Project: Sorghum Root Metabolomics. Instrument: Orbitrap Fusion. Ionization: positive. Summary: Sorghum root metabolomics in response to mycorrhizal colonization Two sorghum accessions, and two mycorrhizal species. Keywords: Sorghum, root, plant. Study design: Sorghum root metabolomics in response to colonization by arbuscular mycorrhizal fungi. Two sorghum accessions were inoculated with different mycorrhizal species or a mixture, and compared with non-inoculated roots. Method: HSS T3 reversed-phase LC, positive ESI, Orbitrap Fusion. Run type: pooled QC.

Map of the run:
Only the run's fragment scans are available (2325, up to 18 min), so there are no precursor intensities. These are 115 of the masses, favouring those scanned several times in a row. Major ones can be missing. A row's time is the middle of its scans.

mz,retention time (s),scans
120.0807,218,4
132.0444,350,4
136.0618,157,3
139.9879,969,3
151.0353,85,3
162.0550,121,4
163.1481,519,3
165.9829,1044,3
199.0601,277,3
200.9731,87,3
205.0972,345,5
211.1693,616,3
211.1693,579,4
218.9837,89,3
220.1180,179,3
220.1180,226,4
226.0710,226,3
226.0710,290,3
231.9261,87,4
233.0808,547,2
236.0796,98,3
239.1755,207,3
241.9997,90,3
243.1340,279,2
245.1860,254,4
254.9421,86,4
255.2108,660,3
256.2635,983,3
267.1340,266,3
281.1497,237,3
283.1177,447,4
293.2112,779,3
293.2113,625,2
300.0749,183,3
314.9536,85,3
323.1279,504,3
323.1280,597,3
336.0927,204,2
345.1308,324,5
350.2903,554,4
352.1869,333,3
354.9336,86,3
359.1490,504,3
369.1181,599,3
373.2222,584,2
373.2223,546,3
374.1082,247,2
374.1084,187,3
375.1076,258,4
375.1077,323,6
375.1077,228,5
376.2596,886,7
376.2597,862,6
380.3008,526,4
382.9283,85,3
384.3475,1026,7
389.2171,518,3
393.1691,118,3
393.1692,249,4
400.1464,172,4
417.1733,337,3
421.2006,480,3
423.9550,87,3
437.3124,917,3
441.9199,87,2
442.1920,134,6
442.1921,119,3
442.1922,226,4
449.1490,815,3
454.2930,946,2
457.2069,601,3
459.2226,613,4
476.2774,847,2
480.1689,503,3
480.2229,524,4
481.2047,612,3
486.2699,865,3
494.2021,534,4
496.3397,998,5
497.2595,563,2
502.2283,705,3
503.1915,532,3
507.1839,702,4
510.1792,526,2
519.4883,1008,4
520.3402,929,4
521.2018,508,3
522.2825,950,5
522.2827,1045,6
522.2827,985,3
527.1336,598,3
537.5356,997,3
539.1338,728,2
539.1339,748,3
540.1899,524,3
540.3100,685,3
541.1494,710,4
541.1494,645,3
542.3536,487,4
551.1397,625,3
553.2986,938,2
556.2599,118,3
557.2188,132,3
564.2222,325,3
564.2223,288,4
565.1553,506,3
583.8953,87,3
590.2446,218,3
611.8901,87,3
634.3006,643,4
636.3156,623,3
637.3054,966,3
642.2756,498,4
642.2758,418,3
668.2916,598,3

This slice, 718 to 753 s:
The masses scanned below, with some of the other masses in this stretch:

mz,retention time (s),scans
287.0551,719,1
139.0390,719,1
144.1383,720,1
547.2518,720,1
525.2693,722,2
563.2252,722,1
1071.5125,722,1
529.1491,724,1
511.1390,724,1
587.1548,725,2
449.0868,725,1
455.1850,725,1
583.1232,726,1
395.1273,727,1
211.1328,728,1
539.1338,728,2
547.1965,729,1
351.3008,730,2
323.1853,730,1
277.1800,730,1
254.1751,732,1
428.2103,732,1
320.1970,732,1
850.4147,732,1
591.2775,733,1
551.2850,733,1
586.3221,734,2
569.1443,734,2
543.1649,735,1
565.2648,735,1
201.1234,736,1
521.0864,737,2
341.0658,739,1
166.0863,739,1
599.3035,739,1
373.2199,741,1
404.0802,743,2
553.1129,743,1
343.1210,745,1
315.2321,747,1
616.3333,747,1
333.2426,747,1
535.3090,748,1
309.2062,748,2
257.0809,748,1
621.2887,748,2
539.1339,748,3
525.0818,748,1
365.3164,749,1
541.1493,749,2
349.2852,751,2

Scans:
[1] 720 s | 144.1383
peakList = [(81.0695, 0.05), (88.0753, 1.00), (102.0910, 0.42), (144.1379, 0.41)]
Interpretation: C8H18NO+; most likely C8H17NO as [M+H]+. No structure assigned.
Ranked candidates for C8H17NO [M+H]+: 13% Octanamide, CCCCCCCC(N)=O | 87% other
Annotated peaks: 144.1379 C8H18NO+ (precursor) | 102.0910 C5H12NO+ (loss of C3H6) | 88.0753 C4H10NO+ (loss of C4H8) | 81.0695 C6H9+

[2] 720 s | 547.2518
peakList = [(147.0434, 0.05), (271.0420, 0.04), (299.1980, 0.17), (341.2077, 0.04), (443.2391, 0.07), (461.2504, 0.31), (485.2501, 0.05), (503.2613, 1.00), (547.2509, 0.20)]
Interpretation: C27H40NaO10+; most likely C27H40O10 as [M+Na]+. No structure assigned.
Annotated peaks: 547.2509 C27H40NaO10+ (precursor) | 503.2613 C26H40NaO8+ (loss of CO2) | 485.2501 C26H38NaO7+ (loss of CH2O3) | 461.2504 C24H38NaO7+ (loss of C3H2O3) | 443.2391 C24H36NaO6+ | 341.2077 C20H30NaO3+ | 299.1980 C18H28NaO2+ | 147.0434 C9H7O2+

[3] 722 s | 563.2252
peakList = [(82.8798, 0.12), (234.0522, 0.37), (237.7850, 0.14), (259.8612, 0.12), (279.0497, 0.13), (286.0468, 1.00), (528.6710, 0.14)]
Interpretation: Appears at about the same time as scan 2, and the two masses fit one molecule, C27H40O10, as [M+Na]+ there and [M+K]+ here. The ion is then C27H40KO10+.
Annotated peaks: 286.0468 C15H10O6+• | 279.0497 C13H11O7+ | 234.0522 C12H10O5+•

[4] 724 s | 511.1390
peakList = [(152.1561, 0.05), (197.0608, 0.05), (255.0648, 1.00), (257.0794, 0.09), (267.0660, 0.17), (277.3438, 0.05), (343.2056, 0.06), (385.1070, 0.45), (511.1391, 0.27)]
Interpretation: Best ion formula, uncertain: C30H23O8+.
Annotated peaks: 511.1391 C30H23O8+ (precursor) | 257.0794 C15H13O4+ | 255.0648 C15H11O4+

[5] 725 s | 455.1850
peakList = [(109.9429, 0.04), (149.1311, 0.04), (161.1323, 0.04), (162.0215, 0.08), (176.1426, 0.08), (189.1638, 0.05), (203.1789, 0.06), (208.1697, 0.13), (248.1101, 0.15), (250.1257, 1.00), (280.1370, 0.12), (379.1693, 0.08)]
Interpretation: Best ion formula, uncertain: C21H31N2O7S+.
Ranked candidates for C21H30N2O7S [M+H]+: 48% CCc1cccc(C)c1N(C(=O)CSCC(NC(=O)CC(=O)O)C(=O)O)C(C)COC | 52% other
Annotated peaks: 250.1257 C14H20NOS+ | 248.1101 C14H18NOS+ | 208.1697 C13H22NO+ | 203.1789 C15H23+ | 189.1638 C14H21+ | 176.1426 C12H18N+ | 162.0215 C5H8NO3S+

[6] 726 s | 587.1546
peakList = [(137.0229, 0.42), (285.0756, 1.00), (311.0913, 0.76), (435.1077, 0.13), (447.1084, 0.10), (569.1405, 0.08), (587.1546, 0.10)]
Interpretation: Best ion formula, uncertain: C32H27O11+.
Annotated peaks: 587.1546 C32H27O11+ (precursor) | 311.0913 C18H15O5+ | 285.0756 C16H13O5+ | 137.0229 C7H5O3+

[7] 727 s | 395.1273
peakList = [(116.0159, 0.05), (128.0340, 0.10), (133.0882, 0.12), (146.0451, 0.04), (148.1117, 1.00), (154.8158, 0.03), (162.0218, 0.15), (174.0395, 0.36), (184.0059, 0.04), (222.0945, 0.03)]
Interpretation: Tentative formulas, best first: C18H23N2O6S+, score 0.81. If right, neutral C18H22N2O6S, [M+H]+. If C18H23N2O6S+: peaks explained: 184.0059 C7H6NO3S+, 174.0395 C6H8NO5+, 162.0218 C5H8NO3S+, 148.1117 C10H14N+, 146.0451 C5H8NO4+, 128.0340 C5H6NO3+, 116.0159 C4H6NOS+.

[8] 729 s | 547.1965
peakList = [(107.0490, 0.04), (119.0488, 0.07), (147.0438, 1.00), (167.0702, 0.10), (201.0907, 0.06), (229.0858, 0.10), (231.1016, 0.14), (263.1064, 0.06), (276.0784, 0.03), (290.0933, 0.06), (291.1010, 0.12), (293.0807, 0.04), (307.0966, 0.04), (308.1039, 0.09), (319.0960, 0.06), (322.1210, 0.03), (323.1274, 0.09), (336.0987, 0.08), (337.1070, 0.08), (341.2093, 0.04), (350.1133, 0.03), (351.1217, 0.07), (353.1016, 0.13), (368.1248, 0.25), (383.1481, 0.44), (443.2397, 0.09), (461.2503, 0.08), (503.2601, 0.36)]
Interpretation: Best ion formula, uncertain: C31H31O9+.
Annotated peaks: 383.1481 C22H23O6+ | 368.1248 C21H20O6+• | 353.1016 C20H17O6+ | 351.1217 C21H19O5+ | 337.1070 C20H17O5+ | 323.1274 C20H19O4+ | 319.0960 C20H15O4+ | 291.1010 C19H15O3+ | 263.1064 C18H15O2+ | 231.1016 C14H15O3+ | 229.0858 C14H13O3+ | 201.0907 C13H13O2+ | 167.0702 C9H11O3+ | 147.0438 C9H7O2+ | 119.0488 C8H7O+ | 107.0490 C7H7O+

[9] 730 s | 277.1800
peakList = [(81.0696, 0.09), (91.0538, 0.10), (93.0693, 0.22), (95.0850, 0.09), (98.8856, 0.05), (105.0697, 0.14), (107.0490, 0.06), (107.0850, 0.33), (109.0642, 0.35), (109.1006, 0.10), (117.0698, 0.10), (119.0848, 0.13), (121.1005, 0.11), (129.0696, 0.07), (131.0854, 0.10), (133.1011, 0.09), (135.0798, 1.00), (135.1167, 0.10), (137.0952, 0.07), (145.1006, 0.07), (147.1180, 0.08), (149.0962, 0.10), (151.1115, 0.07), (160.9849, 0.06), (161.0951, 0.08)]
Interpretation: Level 3: related to the [M+H]+ ion of Allethrin, C=CCC1=C(C)C(OC(=O)C2C(C=C(C)C)C2(C)C)CC1=O, with -C2H2 (-26.0157 Da). That gives C17H24O3 ([M+H]+). The scaffold is a hypothesis.
Annotated peaks: 161.0951 C11H13O+ | 151.1115 C10H15O+ | 149.0962 C10H13O+ | 145.1006 C11H13+ | 137.0952 C9H13O+ | 135.1167 C10H15+ | 135.0798 C9H11O+ | 133.1011 C10H13+ | 131.0854 C10H11+ | 121.1005 C9H13+ | 119.0848 C9H11+ | 117.0698 C9H9+ | 109.1006 C8H13+ | 109.0642 C7H9O+ | 107.0850 C8H11+ | 107.0490 C7H7O+ | 105.0697 C8H9+ | 95.0850 C7H11+ | 93.0693 C7H9+ | 91.0538 C7H7+ | 81.0696 C6H9+

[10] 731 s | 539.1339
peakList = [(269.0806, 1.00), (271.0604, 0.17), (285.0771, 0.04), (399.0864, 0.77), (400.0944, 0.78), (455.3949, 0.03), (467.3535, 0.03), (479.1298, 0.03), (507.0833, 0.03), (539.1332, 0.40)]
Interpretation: Best ion formula, uncertain: C31H23O9+. Another ion of the same compound would help confirm this.

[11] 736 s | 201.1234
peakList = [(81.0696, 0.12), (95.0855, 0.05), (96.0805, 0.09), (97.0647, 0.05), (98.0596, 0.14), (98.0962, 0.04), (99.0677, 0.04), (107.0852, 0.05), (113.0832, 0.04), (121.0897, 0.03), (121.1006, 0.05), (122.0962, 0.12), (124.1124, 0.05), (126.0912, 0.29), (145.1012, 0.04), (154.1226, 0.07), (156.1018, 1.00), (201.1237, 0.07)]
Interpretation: Ion formula C9H17N2O3+; adduct and structure open.
Annotated peaks: 201.1237 C9H17N2O3+ (precursor) | 156.1018 C8H14NO2+ (loss of CH3NO) | 126.0912 C7H12NO+ (loss of C2H5NO2) | 124.1124 C8H14N+ (loss of CH3NO3) | 122.0962 C8H12N+ (loss of CH5NO3) | 107.0852 C8H11+ (loss of CH6N2O3) | 98.0962 C6H12N+ | 98.0596 C5H8NO+ | 97.0647 C6H9O+ | 96.0805 C6H10N+ | 95.0855 C7H11+ | 81.0696 C6H9+

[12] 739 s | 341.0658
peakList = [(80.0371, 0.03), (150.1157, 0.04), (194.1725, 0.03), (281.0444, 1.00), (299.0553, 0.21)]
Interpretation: Ion formula C18H13O7+; adduct and structure open.
Annotated peaks: 281.0444 C16H9O5+ (loss of C2H4O2)

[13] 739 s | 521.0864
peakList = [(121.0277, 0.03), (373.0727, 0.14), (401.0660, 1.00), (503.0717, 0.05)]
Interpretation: Best ion formula, uncertain: C30H17O9+.

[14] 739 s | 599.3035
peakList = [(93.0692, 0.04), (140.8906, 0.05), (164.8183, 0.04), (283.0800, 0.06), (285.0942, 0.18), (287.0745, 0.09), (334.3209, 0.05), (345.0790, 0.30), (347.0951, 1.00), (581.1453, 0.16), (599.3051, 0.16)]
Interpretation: C28H48NaO12+; most likely C28H48O12 as [M+Na]+. No structure assigned.

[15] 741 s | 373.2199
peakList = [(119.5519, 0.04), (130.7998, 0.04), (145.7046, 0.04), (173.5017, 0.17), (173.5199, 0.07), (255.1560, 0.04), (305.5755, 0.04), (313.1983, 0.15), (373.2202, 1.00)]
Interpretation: Best ion formula, uncertain: C17H34NaO7+.

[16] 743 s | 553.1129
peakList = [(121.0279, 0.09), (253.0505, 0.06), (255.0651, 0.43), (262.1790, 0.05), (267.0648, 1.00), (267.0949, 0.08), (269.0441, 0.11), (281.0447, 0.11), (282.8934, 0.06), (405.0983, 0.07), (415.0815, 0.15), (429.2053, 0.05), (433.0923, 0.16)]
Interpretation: Best ion formula, uncertain: C31H21O10+.
Annotated peaks: 269.0441 C15H9O5+ | 267.0648 C16H11O4+ | 255.0651 C15H11O4+ | 121.0279 C7H5O2+

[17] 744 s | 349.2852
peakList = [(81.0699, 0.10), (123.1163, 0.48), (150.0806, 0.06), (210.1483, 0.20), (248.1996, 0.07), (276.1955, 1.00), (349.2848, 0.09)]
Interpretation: C21H37N2O2+; most likely C21H36N2O2 as [M+H]+. No structure assigned.
Annotated peaks: 349.2848 C21H37N2O2+ (precursor) | 276.1955 C17H26NO2+ (loss of C4H11N) | 248.1996 C16H26NO+ | 210.1483 C12H20NO2+ | 123.1163 C9H15+ | 81.0699 C6H9+

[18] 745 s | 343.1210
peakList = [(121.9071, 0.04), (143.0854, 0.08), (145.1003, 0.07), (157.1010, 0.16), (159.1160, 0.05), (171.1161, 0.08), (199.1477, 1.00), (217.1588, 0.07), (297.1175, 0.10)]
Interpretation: Fragments with one fitting formula: 171.1161 C13H15+, 159.1160 C12H15+, 157.1010 C12H13+, 145.1003 C11H13+, 143.0854 C11H11+. Tentative formulas, best first: C16H23O6S+, score 0.31.

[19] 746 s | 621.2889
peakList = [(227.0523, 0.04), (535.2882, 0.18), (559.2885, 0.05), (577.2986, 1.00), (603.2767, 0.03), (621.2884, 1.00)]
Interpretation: C30H46NaO12+; most likely C30H46O12 as [M+Na]+. No structure assigned.

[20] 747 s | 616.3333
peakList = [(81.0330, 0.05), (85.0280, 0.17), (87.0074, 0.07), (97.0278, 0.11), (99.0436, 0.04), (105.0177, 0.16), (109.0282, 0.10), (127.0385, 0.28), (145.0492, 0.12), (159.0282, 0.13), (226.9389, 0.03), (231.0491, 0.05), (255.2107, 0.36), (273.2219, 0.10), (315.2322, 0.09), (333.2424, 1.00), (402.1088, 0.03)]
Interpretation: Elutes with scan 19, and together they fit one molecule, C30H46O12, as [M+Na]+ there and [M+NH4]+ here. That would make the ion C30H50NO12+.
Annotated peaks: 255.2107 C19H27+ | 231.0491 C9H11O7+ | 159.0282 C6H7O5+ | 145.0492 C6H9O4+ | 127.0385 C6H7O3+ | 109.0282 C6H5O2+ | 105.0177 C3H5O4+ | 99.0436 C5H7O2+ | 97.0278 C5H5O2+ | 87.0074 C3H3O3+ | 85.0280 C4H5O2+ | 81.0330 C5H5O+

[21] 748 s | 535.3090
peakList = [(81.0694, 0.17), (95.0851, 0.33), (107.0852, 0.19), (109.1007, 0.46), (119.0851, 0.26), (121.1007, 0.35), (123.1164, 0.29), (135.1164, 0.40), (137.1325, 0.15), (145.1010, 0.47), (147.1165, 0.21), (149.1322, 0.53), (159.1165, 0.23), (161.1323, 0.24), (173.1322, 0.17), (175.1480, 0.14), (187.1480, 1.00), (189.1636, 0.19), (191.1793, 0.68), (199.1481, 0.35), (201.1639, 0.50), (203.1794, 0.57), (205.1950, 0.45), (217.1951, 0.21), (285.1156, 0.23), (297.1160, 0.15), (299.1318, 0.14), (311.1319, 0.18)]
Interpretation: Fragments with one fitting formula: 173.1322 C13H17+, 161.1323 C12H17+, 159.1165 C12H15+, 149.1322 C11H17+, 147.1165 C11H15+, 145.1010 C11H13+, 137.1325 C10H17+, 135.1164 C10H15+, 123.1164 C9H15+, 121.1007 C9H13+, 119.0851 C9H11+, 109.1007 C8H13+, 107.0852 C8H11+, 95.0851 C7H11+, 81.0694 C6H9+.

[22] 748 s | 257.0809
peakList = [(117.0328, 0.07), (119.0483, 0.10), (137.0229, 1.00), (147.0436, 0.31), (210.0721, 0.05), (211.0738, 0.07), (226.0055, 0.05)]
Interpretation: [M+H]+ of C15H12O4; probably isoliquiritigenin, O=C(C=Cc1ccc(O)cc1)c1ccc(O)cc1O or a near isomer. Likely class: Linear 1,3-diarylpropanoids.
Ranked candidates for C15H12O4 [M+H]+: 21% isoliquiritigenin, O=C(C=Cc1ccc(O)cc1)c1ccc(O)cc1O | 12% Liquiritigenin, O=C1CC(c2ccc(O)cc2)Oc2cc(O)ccc21 | 67% other
Annotated peaks: 211.0738 C14H11O2+ (loss of CH2O2) | 147.0436 C9H7O2+ | 137.0229 C7H5O3+ | 119.0483 C8H7O+ | 117.0328 C8H5O+

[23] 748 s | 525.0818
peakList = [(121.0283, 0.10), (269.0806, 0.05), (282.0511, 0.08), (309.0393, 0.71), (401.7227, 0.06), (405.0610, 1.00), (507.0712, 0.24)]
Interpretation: C29H17O10+; most likely C29H16O10 as [M+H]+. No structure assigned.

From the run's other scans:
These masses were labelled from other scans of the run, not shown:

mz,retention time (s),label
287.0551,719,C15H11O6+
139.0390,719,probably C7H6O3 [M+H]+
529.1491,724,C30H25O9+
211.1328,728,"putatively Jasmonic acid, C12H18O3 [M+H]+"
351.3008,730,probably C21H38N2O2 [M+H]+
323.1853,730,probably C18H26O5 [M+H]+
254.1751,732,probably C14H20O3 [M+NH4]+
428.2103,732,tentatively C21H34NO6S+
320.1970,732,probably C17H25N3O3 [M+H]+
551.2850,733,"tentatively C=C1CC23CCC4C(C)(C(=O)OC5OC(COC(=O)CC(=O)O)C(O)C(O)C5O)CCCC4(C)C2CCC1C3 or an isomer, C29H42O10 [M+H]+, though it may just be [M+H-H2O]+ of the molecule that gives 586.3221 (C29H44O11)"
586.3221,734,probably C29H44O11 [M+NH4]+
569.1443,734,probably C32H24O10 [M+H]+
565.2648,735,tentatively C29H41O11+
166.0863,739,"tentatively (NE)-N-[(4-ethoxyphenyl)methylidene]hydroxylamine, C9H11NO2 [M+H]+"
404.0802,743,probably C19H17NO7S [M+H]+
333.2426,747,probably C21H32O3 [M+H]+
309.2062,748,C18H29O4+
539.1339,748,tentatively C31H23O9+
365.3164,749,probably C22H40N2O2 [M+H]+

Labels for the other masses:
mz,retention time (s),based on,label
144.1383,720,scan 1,probably C8H17NO [M+H]+
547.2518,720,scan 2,probably C27H40O10 [M+Na]+
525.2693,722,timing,probably [M+H]+ of the molecule that gives 547.2518 (C27H40O10)
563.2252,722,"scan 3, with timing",probably [M+K]+ of the molecule that gives 547.2518 (C27H40O10)
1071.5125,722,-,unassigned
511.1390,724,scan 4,tentatively C30H23O8+
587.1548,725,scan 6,tentatively C32H27O11+
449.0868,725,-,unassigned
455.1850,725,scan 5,tentatively C21H31N2O7S+
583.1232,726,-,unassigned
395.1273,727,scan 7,unassigned
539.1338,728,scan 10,tentatively C31H23O9+
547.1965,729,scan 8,tentatively C31H31O9+
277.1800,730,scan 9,probably C17H24O3 [M+H]+
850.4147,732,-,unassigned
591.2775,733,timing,probably [M+Na]+ of the molecule that gives 586.3221 (C29H44O11)
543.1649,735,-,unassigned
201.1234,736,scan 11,C9H17N2O3+
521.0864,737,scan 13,tentatively C30H17O9+
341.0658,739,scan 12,C18H13O7+
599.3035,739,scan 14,probably C28H48O12 [M+Na]+
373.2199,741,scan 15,tentatively C17H34NaO7+
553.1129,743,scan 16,tentatively C31H21O10+
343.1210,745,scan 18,unassigned
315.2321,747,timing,probably [M+H-H2O]+ of the molecule that gives 333.2426 (C21H32O3)
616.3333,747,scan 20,probably C30H46O12 [M+NH4]+
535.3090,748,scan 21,unassigned
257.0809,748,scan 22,"likely isoliquiritigenin or an isomer, C15H12O4 [M+H]+"
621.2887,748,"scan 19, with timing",probably [M+Na]+ of the molecule that gives 616.3333 (C30H46O12)
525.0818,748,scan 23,probably C29H16O10 [M+H]+
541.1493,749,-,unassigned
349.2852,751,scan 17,probably C21H36N2O2 [M+H]+

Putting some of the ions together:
- At 720 s, 3 masses probably come from one molecule, C27H40O10: 547.2518 [M+Na]+, 525.2693 [M+H]+ and 563.2252 [M+K]+.
- At 734 s, 2 masses probably come from one molecule, C29H44O11: 586.3221 [M+NH4]+ and 591.2775 [M+Na]+.
- At 747 s, 2 masses probably come from one molecule, C30H46O12: 616.3333 [M+NH4]+ and 621.2887 [M+Na]+.
- At 747 s, 2 masses probably come from one molecule, C21H32O3: 333.2426 [M+H]+ and 315.2321 [M+H-H2O]+.